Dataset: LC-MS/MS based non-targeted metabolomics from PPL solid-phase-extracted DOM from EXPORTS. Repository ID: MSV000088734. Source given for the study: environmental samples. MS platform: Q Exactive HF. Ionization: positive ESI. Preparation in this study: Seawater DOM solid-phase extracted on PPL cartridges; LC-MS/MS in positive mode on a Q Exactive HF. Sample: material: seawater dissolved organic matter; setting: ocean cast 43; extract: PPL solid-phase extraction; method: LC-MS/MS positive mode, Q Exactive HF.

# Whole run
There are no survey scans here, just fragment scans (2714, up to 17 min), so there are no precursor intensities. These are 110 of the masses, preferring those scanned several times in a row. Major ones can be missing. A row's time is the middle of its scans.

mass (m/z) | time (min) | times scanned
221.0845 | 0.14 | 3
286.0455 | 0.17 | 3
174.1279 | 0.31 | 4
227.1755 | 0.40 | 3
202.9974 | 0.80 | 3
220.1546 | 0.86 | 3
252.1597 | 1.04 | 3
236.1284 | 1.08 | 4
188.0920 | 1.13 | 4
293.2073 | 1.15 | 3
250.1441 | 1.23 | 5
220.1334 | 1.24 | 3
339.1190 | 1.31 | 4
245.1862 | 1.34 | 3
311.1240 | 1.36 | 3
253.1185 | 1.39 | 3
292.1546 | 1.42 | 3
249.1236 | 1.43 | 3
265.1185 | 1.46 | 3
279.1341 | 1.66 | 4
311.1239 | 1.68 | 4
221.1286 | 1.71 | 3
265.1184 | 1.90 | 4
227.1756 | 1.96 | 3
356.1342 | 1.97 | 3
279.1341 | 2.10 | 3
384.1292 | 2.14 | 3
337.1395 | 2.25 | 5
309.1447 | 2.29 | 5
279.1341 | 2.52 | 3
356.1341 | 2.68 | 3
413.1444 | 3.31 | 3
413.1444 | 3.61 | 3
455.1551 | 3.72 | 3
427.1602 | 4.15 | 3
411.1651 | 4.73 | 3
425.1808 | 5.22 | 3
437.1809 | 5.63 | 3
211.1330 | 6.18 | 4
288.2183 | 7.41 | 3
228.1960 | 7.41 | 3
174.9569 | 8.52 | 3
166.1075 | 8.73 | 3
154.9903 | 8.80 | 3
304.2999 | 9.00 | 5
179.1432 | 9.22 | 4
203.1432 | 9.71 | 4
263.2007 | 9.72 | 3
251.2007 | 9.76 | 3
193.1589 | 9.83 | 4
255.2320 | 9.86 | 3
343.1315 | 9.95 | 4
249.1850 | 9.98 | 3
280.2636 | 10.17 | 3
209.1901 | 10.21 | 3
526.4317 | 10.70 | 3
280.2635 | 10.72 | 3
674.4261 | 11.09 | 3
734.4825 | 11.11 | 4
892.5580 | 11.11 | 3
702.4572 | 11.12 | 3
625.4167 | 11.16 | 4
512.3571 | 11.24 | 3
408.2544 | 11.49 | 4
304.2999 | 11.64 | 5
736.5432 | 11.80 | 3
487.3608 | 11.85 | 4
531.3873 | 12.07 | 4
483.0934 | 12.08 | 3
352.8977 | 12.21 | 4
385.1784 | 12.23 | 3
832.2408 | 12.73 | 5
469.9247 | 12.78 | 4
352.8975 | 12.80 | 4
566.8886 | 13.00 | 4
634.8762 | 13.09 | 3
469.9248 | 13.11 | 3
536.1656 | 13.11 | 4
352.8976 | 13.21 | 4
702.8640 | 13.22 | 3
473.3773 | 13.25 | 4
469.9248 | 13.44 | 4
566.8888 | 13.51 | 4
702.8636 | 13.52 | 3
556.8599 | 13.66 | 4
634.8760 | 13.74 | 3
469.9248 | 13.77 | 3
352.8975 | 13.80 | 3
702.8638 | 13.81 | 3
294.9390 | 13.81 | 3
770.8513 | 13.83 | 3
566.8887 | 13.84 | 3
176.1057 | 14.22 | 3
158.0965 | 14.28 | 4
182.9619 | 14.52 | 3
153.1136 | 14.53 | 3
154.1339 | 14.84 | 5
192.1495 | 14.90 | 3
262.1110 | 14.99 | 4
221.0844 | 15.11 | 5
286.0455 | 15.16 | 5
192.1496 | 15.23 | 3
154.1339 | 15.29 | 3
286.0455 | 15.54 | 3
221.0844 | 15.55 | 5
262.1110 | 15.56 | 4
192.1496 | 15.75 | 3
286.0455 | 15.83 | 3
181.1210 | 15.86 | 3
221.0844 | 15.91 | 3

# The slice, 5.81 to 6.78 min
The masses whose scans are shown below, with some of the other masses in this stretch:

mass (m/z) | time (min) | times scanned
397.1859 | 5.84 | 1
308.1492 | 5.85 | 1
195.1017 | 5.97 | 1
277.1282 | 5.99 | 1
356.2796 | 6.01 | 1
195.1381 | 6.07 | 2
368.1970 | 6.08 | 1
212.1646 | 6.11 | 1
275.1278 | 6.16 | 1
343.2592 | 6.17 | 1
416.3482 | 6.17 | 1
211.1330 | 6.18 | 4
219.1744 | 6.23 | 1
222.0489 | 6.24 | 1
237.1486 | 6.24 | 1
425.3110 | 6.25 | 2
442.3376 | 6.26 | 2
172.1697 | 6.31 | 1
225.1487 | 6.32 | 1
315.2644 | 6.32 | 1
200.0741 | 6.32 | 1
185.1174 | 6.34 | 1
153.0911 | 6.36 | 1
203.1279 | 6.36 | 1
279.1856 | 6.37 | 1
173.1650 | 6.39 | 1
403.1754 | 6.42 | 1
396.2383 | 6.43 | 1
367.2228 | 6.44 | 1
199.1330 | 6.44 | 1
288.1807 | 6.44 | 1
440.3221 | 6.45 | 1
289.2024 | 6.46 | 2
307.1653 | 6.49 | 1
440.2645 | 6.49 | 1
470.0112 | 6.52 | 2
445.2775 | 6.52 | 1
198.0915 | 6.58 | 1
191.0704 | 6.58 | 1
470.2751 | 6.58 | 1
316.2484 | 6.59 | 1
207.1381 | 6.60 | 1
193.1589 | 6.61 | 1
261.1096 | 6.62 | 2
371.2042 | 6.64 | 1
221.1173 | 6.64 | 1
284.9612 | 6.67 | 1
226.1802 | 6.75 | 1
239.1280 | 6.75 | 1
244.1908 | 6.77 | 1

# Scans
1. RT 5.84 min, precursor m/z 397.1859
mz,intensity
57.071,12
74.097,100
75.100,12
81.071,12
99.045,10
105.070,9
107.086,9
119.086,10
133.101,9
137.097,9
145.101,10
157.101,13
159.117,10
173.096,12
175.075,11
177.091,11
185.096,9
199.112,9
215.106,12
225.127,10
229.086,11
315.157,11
Ion formula probably C20H29O8+.

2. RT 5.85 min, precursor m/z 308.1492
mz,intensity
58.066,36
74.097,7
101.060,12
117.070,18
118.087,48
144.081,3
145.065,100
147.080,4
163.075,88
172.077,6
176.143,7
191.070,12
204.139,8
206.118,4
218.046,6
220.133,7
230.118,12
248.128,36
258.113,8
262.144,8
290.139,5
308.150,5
Likely formula C16H21NO5 ([M+H]+, ion C16H22NO5+). (p = 0.95). Likely class: Carboxylic acids and derivatives.
Assigned peaks:
58.066 C3H8N+
74.097 C4H12N+
101.060 C5H9O2+
117.070 C9H9+
118.087 C5H12NO2+
145.065 C10H9O+
163.075 C10H11O2+
172.077 C11H10NO+
176.143 C12H18N+
191.070 C11H11O3+
204.139 C13H18NO+
220.133 C13H18NO2+ (C3H4O3 lost)
230.118 C14H16NO2+ (C2H6O3 lost)
248.128 C14H18NO3+ (C2H4O2 lost)
258.113 C15H16NO3+
262.144 C15H20NO3+ (CH2O2 lost)
290.139 C16H20NO4+ (H2O lost)
308.150 precursor

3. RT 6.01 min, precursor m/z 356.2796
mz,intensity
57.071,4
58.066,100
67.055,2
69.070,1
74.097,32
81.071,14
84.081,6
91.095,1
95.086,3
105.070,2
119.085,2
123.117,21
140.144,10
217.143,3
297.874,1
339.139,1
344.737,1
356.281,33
Likely formula C20H37NO4 ([M+H]+, ion C20H38NO4+). (p = 0.99). Likely class: Fatty Acyls.
Assigned peaks:
57.071 C4H9+
58.066 C3H8N+
74.097 C4H12N+
81.071 C6H9+
84.081 C5H10N+
123.117 C9H15+
140.144 C9H18N+
356.281 precursor
Possible structures for C20H37NO4 [M+H]+ (probability):
COC(=O)CCCCCCCCC(=O)OC1CC(C)(C)NC(C)(C)C1 (in silico) (0.11)
CCC(C)(CC(C)(C)C(=O)OC)C(=O)OC1CC(C)(C)NC(C)(C)C1 (0.03)
not listed (0.86)

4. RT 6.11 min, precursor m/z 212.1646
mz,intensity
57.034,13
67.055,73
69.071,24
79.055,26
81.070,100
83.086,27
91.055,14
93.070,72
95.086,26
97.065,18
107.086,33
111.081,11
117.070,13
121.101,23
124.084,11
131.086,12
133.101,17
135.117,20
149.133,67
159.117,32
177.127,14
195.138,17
Ion formula C12H22NO2+; adduct and structure open. (p = 1.00).
Assigned peaks:
57.034 C3H5O+
67.055 C5H7+
69.071 C5H9+
79.055 C6H7+
81.070 C6H9+
83.086 C6H11+
91.055 C7H7+
93.070 C7H9+
95.086 C7H11+
97.065 C6H9O+
107.086 C8H11+
111.081 C7H11O+
117.070 C9H9+
121.101 C9H13+ (C3H9NO2 lost)
131.086 C10H11+
133.101 C10H13+
135.117 C10H15+ (C2H7NO2 lost)
149.133 C11H17+ (CH5NO2 lost)
159.117 C12H15+ (2 H2O + NH3 lost)
177.127 C12H17O+ (H2O + NH3 lost)
195.138 C12H19O2+ (NH3 lost)

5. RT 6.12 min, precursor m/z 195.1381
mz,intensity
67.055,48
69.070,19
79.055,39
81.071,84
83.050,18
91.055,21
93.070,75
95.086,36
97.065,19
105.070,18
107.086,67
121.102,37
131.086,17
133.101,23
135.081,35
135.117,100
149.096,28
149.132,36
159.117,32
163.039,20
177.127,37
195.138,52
Ion formula C12H19O2+; adduct and structure open. (p = 1.00).
Assigned peaks:
67.055 C5H7+
69.070 C5H9+
79.055 C6H7+
81.071 C6H9+
83.050 C5H7O+
91.055 C7H7+
93.070 C7H9+
95.086 C7H11+
97.065 C6H9O+ (C6H10O lost)
105.070 C8H9+ (C4H10O2 lost)
107.086 C8H11+ (C4H8O2 lost)
121.102 C9H13+ (C3H6O2 lost)
131.086 C10H11+
133.101 C10H13+ (C2H6O2 lost)
135.081 C9H11O+ (C3H8O lost)
135.117 C10H15+ (C2H4O2 lost)
149.096 C10H13O+ (C2H6O lost)
149.132 C11H17+ (CH2O2 lost)
159.117 C12H15+ (2 H2O lost)
177.127 C12H17O+ (H2O lost)
195.138 precursor

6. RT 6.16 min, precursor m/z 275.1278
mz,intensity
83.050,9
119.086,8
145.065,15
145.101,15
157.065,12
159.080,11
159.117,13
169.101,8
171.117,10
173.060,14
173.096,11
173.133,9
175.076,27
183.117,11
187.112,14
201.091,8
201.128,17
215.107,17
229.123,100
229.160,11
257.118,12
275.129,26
Ion formula C16H19O4+; adduct and structure open. (p = 0.99).
Assigned peaks:
83.050 C5H7O+
119.086 C9H11+
145.065 C10H9O+
145.101 C11H13+
157.065 C11H9O+
159.080 C11H11O+
159.117 C12H15+
169.101 C13H13+
171.117 C13H15+
173.060 C11H9O2+
173.096 C12H13O+
173.133 C13H17+
175.076 C11H11O2+
183.117 C14H15+ (C2H4O4 lost)
187.112 C13H15O+ (C3H4O3 lost)
201.091 C13H13O2+ (C3H6O2 lost)
201.128 C14H17O+ (C2H2O3 lost)
215.107 C14H15O2+ (C2H4O2 lost)
229.123 C15H17O2+ (CH2O2 lost)
257.118 C16H17O3+ (H2O lost)
275.129 precursor

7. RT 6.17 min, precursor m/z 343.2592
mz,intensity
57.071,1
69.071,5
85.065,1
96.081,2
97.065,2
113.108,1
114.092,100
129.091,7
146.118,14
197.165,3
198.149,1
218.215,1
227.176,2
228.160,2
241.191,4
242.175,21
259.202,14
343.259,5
Likely formula C18H34N2O4 ([M+H]+, ion C18H35N2O4+). (p = 1.00). Likely class: Fatty Acyls.
Assigned peaks:
69.071 C5H9+
114.092 C6H12NO+
129.091 C7H13O2+
146.118 C7H16NO2+
242.175 C13H24NO3+
259.202 C13H27N2O3+ (C5H8O lost)
343.259 precursor

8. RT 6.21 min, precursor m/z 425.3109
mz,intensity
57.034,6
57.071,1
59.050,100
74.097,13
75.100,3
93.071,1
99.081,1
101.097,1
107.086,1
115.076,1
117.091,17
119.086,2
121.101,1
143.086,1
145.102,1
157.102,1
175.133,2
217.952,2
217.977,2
C21H44O8, seen as [M+H]+; assigned to PPG (7), CC(O)COC(C)COC(C)COC(C)COC(C)COC(C)COC(C)CO. (p = 0.95).
Assigned peaks:
57.034 C3H5O+
59.050 C3H7O+
117.091 C6H13O2+
Possible structures for C21H44O8 [M+H]+ (probability):
PPG (7), CC(O)COC(C)COC(C)COC(C)COC(C)COC(C)COC(C)CO (0.95)
not listed (0.05)

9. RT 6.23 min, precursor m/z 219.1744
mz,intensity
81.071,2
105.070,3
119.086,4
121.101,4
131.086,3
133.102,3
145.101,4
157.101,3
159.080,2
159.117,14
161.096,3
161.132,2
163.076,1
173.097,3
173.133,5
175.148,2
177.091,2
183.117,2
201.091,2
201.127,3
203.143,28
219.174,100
Ion formula C15H23O+; adduct and structure open. (p = 1.00).
Assigned peaks:
81.071 C6H9+
105.070 C8H9+
119.086 C9H11+
121.101 C9H13+ (C6H10O lost)
131.086 C10H11+ (C5H12O lost)
133.102 C10H13+ (C5H10O lost)
145.101 C11H13+ (C4H10O lost)
157.101 C12H13+
159.117 C12H15+ (C3H8O lost)
161.096 C11H13O+ (C4H10 lost)
173.133 C13H17+ (C2H6O lost)
175.148 C13H19+ (C2H4O lost)
203.143 C14H19O+ (CH4 lost)
219.174 precursor

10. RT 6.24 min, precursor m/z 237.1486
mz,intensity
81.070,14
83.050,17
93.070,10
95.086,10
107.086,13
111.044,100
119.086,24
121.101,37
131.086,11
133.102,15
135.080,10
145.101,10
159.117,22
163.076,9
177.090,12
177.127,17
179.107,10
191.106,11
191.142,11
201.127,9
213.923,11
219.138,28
Likely formula C14H20O3 ([M+H]+, ion C14H21O3+). (p = 0.87).
Assigned peaks:
81.070 C6H9+
83.050 C5H7O+
93.070 C7H9+
95.086 C7H11+
107.086 C8H11+
111.044 C6H7O2+
119.086 C9H11+
121.101 C9H13+
131.086 C10H11+
133.102 C10H13+
135.080 C9H11O+
145.101 C11H13+ (C3H8O3 lost)
159.117 C12H15+ (C2H6O3 lost)
163.076 C10H11O2+ (C4H10O lost)
177.127 C12H17O+ (C2H4O2 lost)
179.107 C11H15O2+ (C3H6O lost)
191.106 C12H15O2+ (C2H6O lost)
219.138 C14H19O2+ (H2O lost)

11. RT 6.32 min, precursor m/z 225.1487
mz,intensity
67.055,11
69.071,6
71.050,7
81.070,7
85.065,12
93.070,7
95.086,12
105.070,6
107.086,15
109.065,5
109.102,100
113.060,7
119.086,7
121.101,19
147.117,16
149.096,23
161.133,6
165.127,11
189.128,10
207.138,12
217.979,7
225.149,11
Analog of 7-methylidene-10-oxo-4-propan-2-ylundec-5-enoic acid (C=C(C=CC(CCC(=O)O)C(C)C)CCC(C)=O); mass difference -28.0313, -C2H4. Likely C13H20O3, observed as [M+H]+. The link is tentative.
Assigned peaks:
67.055 C5H7+
69.071 C5H9+
81.070 C6H9+
85.065 C5H9O+
93.070 C7H9+
95.086 C7H11+
105.070 C8H9+
107.086 C8H11+
109.065 C7H9O+
109.102 C8H13+
113.060 C6H9O2+
119.086 C9H11+
121.101 C9H13+
147.117 C11H15+ (C2H6O3 lost)
149.096 C10H13O+ (C3H8O2 lost)
161.133 C12H17+ (CH2O2 + H2O lost)
165.127 C11H17O+ (C2H4O2 lost)
189.128 C13H17O+ (2 H2O lost)
225.149 precursor

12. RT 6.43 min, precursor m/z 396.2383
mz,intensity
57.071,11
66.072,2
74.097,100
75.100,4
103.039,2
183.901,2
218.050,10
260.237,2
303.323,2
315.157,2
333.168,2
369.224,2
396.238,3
Ion formula probably C21H34NO6+. Another ion of the same compound would help confirm this. (p = 0.89).
Assigned peaks:
57.071 C4H9+
74.097 C4H12N+
396.238 precursor

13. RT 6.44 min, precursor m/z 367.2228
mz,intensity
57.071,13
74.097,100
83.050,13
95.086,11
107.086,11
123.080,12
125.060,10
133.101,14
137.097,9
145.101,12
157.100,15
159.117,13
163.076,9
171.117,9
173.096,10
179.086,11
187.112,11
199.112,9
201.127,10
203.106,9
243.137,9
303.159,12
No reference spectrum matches. Ranked ion formulas (unconfirmed): C19H31N2O5+, score 0.43. By mass alone: 171.117 C13H15+, 159.117 C12H15+, 137.097 C9H13O+, 133.101 C10H13+, 125.060 C7H9O2+, 123.080 C8H11O+, 107.086 C8H11+, 95.086 C7H11+, 83.050 C5H7O+, 74.097 C4H12N+.

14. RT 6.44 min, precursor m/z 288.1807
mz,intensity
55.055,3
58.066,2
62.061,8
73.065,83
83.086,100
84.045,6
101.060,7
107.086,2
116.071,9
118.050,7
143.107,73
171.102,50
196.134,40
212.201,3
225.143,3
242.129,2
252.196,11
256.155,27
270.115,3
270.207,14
Likely formula C14H25NO5 ([M+H]+, ion C14H26NO5+). (p = 0.97). Likely class: Carboxylic acids and derivatives.
Assigned peaks:
62.061 C2H8NO+
73.065 C4H9O+
83.086 C6H11+
84.045 C4H6NO+
101.060 C5H9O2+
116.071 C5H10NO2+
118.050 C4H8NO3+
143.107 C8H15O2+
171.102 C9H15O3+
196.134 C11H18NO2+ (C3H8O3 lost)
256.155 C13H22NO4+ (CH4O lost)

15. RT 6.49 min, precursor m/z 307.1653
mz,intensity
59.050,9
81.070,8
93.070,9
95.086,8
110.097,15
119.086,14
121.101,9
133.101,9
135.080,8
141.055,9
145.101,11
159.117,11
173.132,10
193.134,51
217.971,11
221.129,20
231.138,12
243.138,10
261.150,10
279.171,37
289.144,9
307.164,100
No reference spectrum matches. Ranked ion formulas (unconfirmed): C16H23N2O4+, score 0.54. Top candidate: [M+H]+ of C16H22N2O4. If C16H23N2O4+: fragments: 279.171 C15H23N2O3+, 231.138 C15H19O2+, 221.129 C12H17N2O2+, 193.134 C11H17N2O+, 173.132 C13H17+, 159.117 C12H15+, 145.101 C11H13+, 141.055 C7H9O3+, 135.080 C9H11O+, 133.101 C10H13+, 121.101 C9H13+, 119.086 C9H11+, 110.097 C7H12N+, 95.086 C7H11+, 93.070 C7H9+, 81.070 C6H9+, 59.050 C3H7O+. Precursor loses CO to 279.171.

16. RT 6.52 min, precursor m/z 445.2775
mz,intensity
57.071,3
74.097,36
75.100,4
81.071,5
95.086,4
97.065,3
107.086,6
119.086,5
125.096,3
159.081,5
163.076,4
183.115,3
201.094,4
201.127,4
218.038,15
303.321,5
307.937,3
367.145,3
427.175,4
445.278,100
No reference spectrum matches. Formula: undetermined. By mass alone: 119.086 C9H11+, 107.086 C8H11+, 95.086 C7H11+, 74.097 C4H12N+, 57.071 C4H9+.

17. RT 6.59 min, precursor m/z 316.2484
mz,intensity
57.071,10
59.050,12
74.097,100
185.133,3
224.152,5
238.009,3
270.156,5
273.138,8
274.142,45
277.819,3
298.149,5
Ion formula probably C17H34NO4+. (p = 0.86).
Assigned peaks:
57.071 C4H9+
59.050 C3H7O+
74.097 C4H12N+

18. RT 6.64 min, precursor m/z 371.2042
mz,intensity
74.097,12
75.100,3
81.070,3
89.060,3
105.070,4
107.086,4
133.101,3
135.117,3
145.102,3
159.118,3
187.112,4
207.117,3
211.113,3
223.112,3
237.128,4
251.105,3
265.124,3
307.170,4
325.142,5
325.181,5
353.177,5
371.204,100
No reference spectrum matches. Formula: undetermined. By mass alone: 159.118 C12H15+, 145.102 C11H13+, 133.101 C10H13+, 107.086 C8H11+, 105.070 C8H9+, 89.060 C4H9O2+, 81.070 C6H9+, 74.097 C4H12N+. Possible markers: 89.060 (polyethylene glycol unit).

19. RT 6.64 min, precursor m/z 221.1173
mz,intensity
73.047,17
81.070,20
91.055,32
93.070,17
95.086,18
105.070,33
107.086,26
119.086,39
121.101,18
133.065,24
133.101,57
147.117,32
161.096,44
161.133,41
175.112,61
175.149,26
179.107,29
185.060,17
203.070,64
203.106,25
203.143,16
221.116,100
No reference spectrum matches. Formula: undetermined. Precursor loses C2H2O to 179.107, CH2O2 to 175.112, C2H4O2 to 161.096, C2H2O3 to 147.117. By mass alone: 161.133 C12H17+, 161.096 C11H13O+, 133.101 C10H13+, 133.065 C9H9O+, 119.086 C9H11+, 107.086 C8H11+, 105.070 C8H9+, 95.086 C7H11+, 93.070 C7H9+, 91.055 C7H7+, 81.070 C6H9+. Possible markers: 91.055 (benzyl or tropylium).

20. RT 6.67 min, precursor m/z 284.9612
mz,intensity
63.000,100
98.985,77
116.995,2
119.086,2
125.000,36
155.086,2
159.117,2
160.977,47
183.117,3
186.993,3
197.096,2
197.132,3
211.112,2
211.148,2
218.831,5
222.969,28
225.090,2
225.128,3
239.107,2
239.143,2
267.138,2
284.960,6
[M+H]+, C6H12Cl3O4P, O=P(OCCCl)(OCCCl)OCCCl, Tris(2-chloroethyl) phosphate [level 2]. Belongs to Organic acids and derivatives > Organic phosphoric acids and derivatives.
Assigned peaks:
222.969 C4H10Cl2O4P+ (C2H3Cl lost)
284.960 precursor

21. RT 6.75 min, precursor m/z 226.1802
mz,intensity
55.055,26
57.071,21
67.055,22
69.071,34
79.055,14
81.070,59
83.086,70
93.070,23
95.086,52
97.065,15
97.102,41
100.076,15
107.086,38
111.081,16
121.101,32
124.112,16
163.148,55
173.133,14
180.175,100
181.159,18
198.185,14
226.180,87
Ion formula C13H24NO2+; adduct and structure open. (p = 1.00).
Assigned peaks:
55.055 C4H7+
57.071 C4H9+
67.055 C5H7+
69.071 C5H9+
79.055 C6H7+
81.070 C6H9+
83.086 C6H11+
93.070 C7H9+
95.086 C7H11+
97.065 C6H9O+
97.102 C7H13+
100.076 C5H10NO+
107.086 C8H11+
111.081 C7H11O+
121.101 C9H13+
124.112 C8H14N+
163.148 C12H19+ (CH5NO2 lost)
173.133 C13H17+ (2 H2O + NH3 lost)
180.175 C12H22N+ (CH2O2 lost)
181.159 C12H21O+ (CH3NO lost)
198.185 C12H24NO+ (CO lost)
226.180 precursor

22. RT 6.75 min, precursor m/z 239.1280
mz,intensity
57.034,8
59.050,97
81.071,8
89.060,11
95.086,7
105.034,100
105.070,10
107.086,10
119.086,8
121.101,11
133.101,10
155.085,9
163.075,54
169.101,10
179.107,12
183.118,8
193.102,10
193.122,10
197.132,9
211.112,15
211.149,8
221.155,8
Likely formula C13H18O4 ([M+H]+, ion C13H19O4+). (p = 0.88). Likely class: Benzene and substituted derivatives. This scan alone may not settle the call.
Assigned peaks:
57.034 C3H5O+
59.050 C3H7O+
81.071 C6H9+
89.060 C4H9O2+
95.086 C7H11+
105.034 C7H5O+
105.070 C8H9+
107.086 C8H11+
119.086 C9H11+
121.101 C9H13+
133.101 C10H13+
155.085 C12H11+
163.075 C10H11O2+ (C3H8O2 lost)
179.107 C11H15O2+ (C2H4O2 lost)

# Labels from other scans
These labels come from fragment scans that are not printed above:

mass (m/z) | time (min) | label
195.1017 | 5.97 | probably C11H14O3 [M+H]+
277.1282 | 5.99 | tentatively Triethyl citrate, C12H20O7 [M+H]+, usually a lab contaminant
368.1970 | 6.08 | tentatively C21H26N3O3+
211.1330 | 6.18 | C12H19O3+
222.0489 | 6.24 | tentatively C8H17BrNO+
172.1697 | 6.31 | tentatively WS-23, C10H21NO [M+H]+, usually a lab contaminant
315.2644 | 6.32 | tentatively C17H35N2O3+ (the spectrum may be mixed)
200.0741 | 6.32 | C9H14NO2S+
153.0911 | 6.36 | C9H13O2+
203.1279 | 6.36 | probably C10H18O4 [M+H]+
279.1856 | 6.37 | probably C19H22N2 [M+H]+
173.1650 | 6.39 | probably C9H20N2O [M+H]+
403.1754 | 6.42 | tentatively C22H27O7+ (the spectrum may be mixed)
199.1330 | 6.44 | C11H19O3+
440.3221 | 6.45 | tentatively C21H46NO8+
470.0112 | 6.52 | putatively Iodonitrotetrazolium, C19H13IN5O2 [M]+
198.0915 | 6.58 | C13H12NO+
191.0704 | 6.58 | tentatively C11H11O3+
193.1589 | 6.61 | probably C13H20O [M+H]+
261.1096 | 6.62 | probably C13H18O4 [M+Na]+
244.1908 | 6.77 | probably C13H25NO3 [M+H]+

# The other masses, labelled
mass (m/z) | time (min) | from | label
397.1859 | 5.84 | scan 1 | tentatively C20H29O8+
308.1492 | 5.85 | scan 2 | probably C16H21NO5 [M+H]+
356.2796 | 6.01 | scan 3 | probably C20H37NO4 [M+H]+
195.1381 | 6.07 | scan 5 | C12H19O2+
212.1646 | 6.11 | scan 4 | C12H22NO2+
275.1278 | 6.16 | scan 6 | C16H19O4+
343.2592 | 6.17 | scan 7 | probably C18H34N2O4 [M+H]+
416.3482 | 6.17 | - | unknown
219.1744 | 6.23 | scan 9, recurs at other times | C15H23O+ (perhaps background, or a peak's tail)
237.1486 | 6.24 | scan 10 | probably C14H20O3 [M+H]+
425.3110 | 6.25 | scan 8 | PPG (7), C21H44O8 [M+H]+, usually a lab contaminant
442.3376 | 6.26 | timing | probably [M+NH4]+ of the molecule that gives 425.3110 (PPG (7)), usually a lab contaminant
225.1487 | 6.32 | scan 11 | probably C13H20O3 [M+H]+
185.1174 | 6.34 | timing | probably [M+H-H2O]+ of the molecule that gives 203.1279 (C10H18O4)
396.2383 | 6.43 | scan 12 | tentatively C21H34NO6+
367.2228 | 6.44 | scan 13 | unknown
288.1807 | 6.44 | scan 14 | probably C14H25NO5 [M+H]+
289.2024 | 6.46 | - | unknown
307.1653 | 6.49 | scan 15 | unknown
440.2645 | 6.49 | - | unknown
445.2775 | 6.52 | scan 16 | unknown
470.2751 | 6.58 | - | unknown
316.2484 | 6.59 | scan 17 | tentatively C17H34NO4+
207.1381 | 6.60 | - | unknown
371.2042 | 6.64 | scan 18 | unknown
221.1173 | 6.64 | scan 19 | unknown
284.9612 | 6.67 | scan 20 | putatively Tris(2-chloroethyl) phosphate, C6H12Cl3O4P [M+H]+, usually a lab contaminant
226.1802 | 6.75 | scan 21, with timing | probably [M+H-H2O]+ of the molecule that gives 244.1908 (C13H25NO3)
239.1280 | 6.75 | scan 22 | probably C13H18O4 [M+H]+

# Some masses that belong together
- At 6.25 min, 2 masses probably come from one molecule, PPG (7) (C21H44O8), usually a lab contaminant: 425.3110 [M+H]+ and 442.3376 [M+NH4]+.
- At 6.36 min, 2 masses probably come from one molecule, C10H18O4: 203.1279 [M+H]+ and 185.1174 [M+H-H2O]+.
- At 6.77 min, 2 masses probably come from one molecule, C13H25NO3: 244.1908 [M+H]+ and 226.1802 [M+H-H2O]+.